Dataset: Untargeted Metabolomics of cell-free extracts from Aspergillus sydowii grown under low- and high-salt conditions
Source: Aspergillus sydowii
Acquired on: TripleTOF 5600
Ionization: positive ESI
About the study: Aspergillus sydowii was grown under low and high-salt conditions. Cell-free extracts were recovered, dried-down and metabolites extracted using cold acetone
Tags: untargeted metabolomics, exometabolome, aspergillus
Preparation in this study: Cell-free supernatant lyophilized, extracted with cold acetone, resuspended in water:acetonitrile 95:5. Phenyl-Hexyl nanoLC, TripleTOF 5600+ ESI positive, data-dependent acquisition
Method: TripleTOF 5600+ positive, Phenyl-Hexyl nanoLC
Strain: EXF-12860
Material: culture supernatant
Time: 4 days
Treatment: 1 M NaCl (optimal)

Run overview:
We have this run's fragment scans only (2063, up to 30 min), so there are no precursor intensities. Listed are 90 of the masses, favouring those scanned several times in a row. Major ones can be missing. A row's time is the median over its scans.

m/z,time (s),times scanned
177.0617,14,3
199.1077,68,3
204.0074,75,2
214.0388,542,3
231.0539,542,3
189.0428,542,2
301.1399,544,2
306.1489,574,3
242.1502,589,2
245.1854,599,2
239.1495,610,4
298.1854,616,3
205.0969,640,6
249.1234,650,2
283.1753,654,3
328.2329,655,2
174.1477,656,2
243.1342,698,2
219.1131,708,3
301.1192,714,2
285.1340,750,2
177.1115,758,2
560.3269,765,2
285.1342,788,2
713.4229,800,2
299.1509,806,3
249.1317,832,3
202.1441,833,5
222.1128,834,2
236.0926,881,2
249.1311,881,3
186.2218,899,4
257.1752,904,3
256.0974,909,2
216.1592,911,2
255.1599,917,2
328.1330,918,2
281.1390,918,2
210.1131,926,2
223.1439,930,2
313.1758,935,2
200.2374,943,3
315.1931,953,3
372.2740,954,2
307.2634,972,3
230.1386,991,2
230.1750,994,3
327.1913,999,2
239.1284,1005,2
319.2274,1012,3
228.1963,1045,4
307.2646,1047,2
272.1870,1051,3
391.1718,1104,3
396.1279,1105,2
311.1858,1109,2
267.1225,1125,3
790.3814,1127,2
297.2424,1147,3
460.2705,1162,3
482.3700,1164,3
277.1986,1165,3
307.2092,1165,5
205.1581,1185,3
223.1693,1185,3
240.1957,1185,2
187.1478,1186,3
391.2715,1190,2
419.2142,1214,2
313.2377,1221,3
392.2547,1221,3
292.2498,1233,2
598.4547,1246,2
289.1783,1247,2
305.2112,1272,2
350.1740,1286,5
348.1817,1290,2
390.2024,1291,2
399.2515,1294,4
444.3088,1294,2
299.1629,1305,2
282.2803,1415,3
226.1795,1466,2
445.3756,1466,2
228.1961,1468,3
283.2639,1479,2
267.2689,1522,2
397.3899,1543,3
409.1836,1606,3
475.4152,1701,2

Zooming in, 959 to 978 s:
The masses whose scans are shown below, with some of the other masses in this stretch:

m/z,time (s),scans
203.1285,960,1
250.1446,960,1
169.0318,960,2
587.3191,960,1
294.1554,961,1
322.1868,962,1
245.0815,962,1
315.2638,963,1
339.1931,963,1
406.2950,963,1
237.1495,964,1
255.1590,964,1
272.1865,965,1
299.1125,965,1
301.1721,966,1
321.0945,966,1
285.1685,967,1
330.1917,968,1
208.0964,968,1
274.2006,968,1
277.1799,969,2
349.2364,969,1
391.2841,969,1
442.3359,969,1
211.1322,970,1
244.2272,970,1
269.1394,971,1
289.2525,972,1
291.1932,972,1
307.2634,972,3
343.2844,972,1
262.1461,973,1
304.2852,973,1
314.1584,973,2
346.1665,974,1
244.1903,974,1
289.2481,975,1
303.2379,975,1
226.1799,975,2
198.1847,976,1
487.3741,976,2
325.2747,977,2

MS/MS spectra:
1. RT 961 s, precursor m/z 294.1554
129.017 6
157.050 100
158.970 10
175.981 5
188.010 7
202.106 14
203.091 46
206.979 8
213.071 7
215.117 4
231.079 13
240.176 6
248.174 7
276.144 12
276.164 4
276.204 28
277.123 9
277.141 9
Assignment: [M+NH4]+ of C12H20O7; a weak lead is Triethyl citrate, CCOC(=O)CC(O)(CC(=O)OCC)C(=O)OCC or something close to it. A better scan would help confirm this. Confidence 0.60.
Candidates for C12H20O7 [M+NH4]+, with the chance of each:
- Triethyl citrate, CCOC(=O)CC(O)(CC(=O)OCC)C(=O)OCC 0.41
- CCOC(=O)C1OC(C)(OCC)OC1C(=O)OCC 0.10
- CCOC(=O)C(O)C1CCC(C(O)C(=O)OCC)O1 0.08
- triethyl 1-hydroxypropane-1,2,3-tricarboxylate, CCOC(=O)CC(C(=O)OCC)C(O)C(=O)OCC 0.06
- diethyl 3-hydroxy-3-(2-methoxyacetyl)pentanedioate, CCOC(=O)CC(O)(CC(=O)OCC)C(=O)COC 0.05
- none of these 0.30
Peak formulas, by exact mass:
- m/z 129.017 C5H5O4+
- m/z 157.050 C7H9O4+
- m/z 203.091 C9H15O5+
- m/z 276.144 C12H22NO6+

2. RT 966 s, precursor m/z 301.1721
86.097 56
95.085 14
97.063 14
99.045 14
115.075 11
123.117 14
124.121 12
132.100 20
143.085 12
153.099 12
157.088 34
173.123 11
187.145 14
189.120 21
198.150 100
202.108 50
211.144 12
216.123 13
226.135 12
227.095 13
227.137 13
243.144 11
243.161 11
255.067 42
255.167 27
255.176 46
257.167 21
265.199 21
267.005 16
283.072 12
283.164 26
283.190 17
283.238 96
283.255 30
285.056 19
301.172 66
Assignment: Losses from the precursor: CH2O2 to 255.167. By mass alone: 95.085 C7H11+, 86.097 C5H12N+.

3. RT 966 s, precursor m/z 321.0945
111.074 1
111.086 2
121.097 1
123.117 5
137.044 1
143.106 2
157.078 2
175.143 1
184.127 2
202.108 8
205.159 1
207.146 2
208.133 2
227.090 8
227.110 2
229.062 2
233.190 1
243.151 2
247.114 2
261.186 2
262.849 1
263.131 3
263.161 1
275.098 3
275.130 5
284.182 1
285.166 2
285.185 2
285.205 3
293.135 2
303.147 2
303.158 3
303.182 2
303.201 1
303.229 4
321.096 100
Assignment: Elutes with scan 1, and the two masses fit one molecule, C12H20O7, as [M+NH4]+ there and [M+2Na-H]+ here. From this scan alone: Composition C14H18NaO7+; not identified further. This ion alone may not settle the call.

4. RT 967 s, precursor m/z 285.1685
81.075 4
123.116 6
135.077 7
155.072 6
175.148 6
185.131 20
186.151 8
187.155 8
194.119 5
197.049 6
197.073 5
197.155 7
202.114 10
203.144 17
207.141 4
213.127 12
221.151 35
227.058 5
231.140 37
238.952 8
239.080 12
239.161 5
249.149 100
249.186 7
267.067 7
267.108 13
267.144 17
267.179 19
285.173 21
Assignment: Ion formula probably C15H25O5+. Confidence 0.59.
Peak formulas, by exact mass:
- m/z 123.116 C9H15+
- m/z 155.072 C8H11O3+
- m/z 175.148 C13H19+
- m/z 197.155 C12H21O2+
- m/z 203.144 C14H19O+
- m/z 213.127 C15H17O+
- m/z 231.140 C15H19O2+
- m/z 249.149 C15H21O3+
- m/z 285.173 C15H25O5+ (precursor)

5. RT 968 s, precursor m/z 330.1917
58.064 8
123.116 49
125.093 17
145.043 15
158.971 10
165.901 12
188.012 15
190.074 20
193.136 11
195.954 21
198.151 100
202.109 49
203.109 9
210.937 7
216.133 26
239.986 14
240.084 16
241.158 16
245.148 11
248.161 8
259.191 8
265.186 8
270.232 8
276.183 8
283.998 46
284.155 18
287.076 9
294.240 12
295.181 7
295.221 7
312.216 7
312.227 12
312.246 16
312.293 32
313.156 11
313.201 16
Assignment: Losses from the precursor: C5H8O4 to 198.151. By mass alone: 58.064 C3H8N+.

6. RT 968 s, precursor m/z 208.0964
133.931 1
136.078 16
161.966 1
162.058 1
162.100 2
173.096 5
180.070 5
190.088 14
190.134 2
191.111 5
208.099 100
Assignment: Composition C11H14NO3+; not identified further. A better scan would help confirm this.

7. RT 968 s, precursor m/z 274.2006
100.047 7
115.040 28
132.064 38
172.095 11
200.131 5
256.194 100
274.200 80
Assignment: Composition C14H28NO4+; not identified further. A better scan would help confirm this.

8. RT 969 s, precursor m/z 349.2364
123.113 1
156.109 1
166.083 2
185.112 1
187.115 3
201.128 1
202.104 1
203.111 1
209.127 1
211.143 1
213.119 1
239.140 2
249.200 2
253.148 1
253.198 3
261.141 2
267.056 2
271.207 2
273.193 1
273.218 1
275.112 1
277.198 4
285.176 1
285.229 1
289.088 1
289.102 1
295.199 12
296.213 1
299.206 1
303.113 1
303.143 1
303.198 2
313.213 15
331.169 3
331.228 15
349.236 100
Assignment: C21H33O4+; most likely C21H32O4 as [M+H]+. No structure assigned.

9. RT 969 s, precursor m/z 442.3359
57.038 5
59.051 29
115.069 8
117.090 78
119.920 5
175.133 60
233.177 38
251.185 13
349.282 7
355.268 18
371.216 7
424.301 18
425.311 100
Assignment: [M+NH4]+ of C21H44O8; probably PPG (7), CC(O)COC(C)COC(C)COC(C)COC(C)COC(C)COC(C)CO or a near isomer. Confidence 0.74. Class: Organooxygen compounds.
Candidates for C21H44O8 [M+NH4]+, with the chance of each:
- PPG (7), CC(O)COC(C)COC(C)COC(C)COC(C)COC(C)COC(C)CO 0.40
- CC(O)COCC(C)OCC(C)OCC(C)OCC(C)OCC(C)OCC(C)O 0.07
- OCCCOCCCOCCCOCCCOCCCOCCCOCCCO 0.06
- none of these 0.47
Peak formulas, by exact mass:
- m/z 117.090 C6H13O2+
- m/z 175.133 C9H19O3+
- m/z 233.177 C12H25O4+
- m/z 251.185 C12H27O5+
- m/z 425.311 C21H45O8+

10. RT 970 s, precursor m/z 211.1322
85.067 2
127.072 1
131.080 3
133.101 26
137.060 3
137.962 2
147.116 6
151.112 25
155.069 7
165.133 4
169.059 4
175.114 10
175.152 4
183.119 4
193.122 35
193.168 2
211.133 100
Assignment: Composition C12H19O3+; not identified further. A better scan would help confirm this. Confidence 0.98.
Peak formulas, by exact mass:
- m/z 133.101 C10H13+
- m/z 137.060 C8H9O2+
- m/z 147.116 C11H15+
- m/z 151.112 C10H15O+
- m/z 193.122 C12H17O2+
- m/z 211.133 C12H19O3+ (precursor)

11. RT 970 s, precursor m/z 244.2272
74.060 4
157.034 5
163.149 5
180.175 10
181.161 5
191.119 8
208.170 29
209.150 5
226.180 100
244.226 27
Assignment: Ion formula probably C14H30NO2+. Much of the strong signal is not assigned to this ion.

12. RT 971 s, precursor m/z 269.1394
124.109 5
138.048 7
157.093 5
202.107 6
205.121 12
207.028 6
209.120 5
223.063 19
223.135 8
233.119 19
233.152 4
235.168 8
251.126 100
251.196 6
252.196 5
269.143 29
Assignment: Composition C14H21O5+; not identified further. A better scan would help confirm this.

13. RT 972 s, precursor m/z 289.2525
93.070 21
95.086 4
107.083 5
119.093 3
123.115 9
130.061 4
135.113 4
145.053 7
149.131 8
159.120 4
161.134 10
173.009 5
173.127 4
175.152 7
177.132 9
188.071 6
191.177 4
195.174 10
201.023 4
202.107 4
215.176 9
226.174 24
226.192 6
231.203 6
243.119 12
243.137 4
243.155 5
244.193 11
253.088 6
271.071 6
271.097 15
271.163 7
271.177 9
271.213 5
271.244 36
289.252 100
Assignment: Composition C20H33O+; not identified further.

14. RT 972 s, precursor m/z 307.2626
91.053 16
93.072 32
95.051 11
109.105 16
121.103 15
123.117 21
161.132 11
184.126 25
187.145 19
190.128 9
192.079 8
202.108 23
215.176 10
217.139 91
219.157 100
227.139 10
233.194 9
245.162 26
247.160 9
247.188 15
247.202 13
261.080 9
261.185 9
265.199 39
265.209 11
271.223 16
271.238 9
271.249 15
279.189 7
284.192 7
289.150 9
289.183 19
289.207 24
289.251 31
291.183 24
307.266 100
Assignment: Ion formula probably C20H35O2+. Much of the strong signal is not assigned to this ion.

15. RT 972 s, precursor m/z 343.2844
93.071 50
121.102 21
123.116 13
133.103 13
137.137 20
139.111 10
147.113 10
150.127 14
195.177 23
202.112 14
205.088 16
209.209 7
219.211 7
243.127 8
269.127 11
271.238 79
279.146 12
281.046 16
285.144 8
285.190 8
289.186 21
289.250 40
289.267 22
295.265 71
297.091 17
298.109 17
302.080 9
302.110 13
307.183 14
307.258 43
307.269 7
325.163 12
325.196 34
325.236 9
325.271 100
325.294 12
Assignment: Composition C20H39O4+; not identified further.

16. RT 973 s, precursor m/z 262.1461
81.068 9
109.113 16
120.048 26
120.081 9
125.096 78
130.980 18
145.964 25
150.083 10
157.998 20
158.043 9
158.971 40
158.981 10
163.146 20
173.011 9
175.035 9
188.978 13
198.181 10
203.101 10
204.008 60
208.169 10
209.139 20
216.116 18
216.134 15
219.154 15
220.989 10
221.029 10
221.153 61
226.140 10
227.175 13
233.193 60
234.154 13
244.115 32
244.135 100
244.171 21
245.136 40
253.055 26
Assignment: Losses from the precursor: H2O to 244.135. By mass alone: 120.081 C8H10N+.

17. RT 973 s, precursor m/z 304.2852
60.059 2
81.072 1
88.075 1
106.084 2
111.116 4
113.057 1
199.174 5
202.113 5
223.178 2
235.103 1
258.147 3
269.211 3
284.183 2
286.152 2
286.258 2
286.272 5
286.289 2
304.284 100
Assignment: By mass alone: 88.075 C4H10NO+.

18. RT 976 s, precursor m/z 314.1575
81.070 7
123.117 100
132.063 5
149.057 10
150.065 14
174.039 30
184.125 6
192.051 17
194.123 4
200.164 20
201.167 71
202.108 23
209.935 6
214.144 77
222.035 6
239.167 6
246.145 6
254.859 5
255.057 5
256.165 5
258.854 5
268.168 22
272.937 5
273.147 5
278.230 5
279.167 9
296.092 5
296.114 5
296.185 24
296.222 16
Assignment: By mass alone: 123.117 C9H15+, 81.070 C6H9+.

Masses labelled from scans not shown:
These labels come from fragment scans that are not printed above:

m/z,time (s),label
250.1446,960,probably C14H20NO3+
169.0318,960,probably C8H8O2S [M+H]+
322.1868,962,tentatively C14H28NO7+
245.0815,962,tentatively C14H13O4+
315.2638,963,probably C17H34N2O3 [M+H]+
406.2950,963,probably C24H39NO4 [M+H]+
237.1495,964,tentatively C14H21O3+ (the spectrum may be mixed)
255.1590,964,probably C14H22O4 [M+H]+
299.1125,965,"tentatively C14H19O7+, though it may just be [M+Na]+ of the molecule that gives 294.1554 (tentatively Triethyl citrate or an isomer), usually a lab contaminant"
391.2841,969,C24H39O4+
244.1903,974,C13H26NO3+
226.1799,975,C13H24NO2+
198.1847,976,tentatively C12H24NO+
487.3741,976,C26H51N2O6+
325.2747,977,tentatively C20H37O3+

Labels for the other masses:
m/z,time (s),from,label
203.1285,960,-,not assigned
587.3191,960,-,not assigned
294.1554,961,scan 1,"tentatively Triethyl citrate or an isomer, C12H20O7 [M+NH4]+, usually a lab contaminant"
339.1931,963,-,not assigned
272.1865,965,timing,probably [M+NH4]+ of the molecule that gives 255.1590 (C14H22O4)
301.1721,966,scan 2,not assigned
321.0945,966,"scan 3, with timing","probably C14H18NaO7+, though it may just be [M+2Na-H]+ of the molecule that gives 294.1554 (tentatively Triethyl citrate or an isomer), usually a lab contaminant"
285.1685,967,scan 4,tentatively C15H25O5+
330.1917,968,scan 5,not assigned
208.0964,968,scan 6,probably C11H14NO3+
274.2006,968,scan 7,probably C14H28NO4+
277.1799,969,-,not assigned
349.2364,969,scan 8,probably C21H32O4 [M+H]+
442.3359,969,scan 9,"likely PPG (7) or an isomer, C21H44O8 [M+NH4]+, usually a lab contaminant"
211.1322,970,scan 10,probably C12H19O3+
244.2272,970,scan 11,tentatively C14H30NO2+ (the spectrum may be mixed)
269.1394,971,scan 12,probably C14H21O5+
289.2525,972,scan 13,probably C20H33O+
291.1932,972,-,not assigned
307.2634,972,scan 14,tentatively C20H35O2+ (the spectrum may be mixed)
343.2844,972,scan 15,probably C20H39O4+
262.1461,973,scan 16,not assigned
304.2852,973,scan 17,not assigned
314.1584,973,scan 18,not assigned
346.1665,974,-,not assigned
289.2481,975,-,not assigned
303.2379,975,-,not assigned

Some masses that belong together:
- At 964 s, 2 masses probably come from one molecule, C14H22O4: 255.1590 [M+H]+ and 272.1865 [M+NH4]+.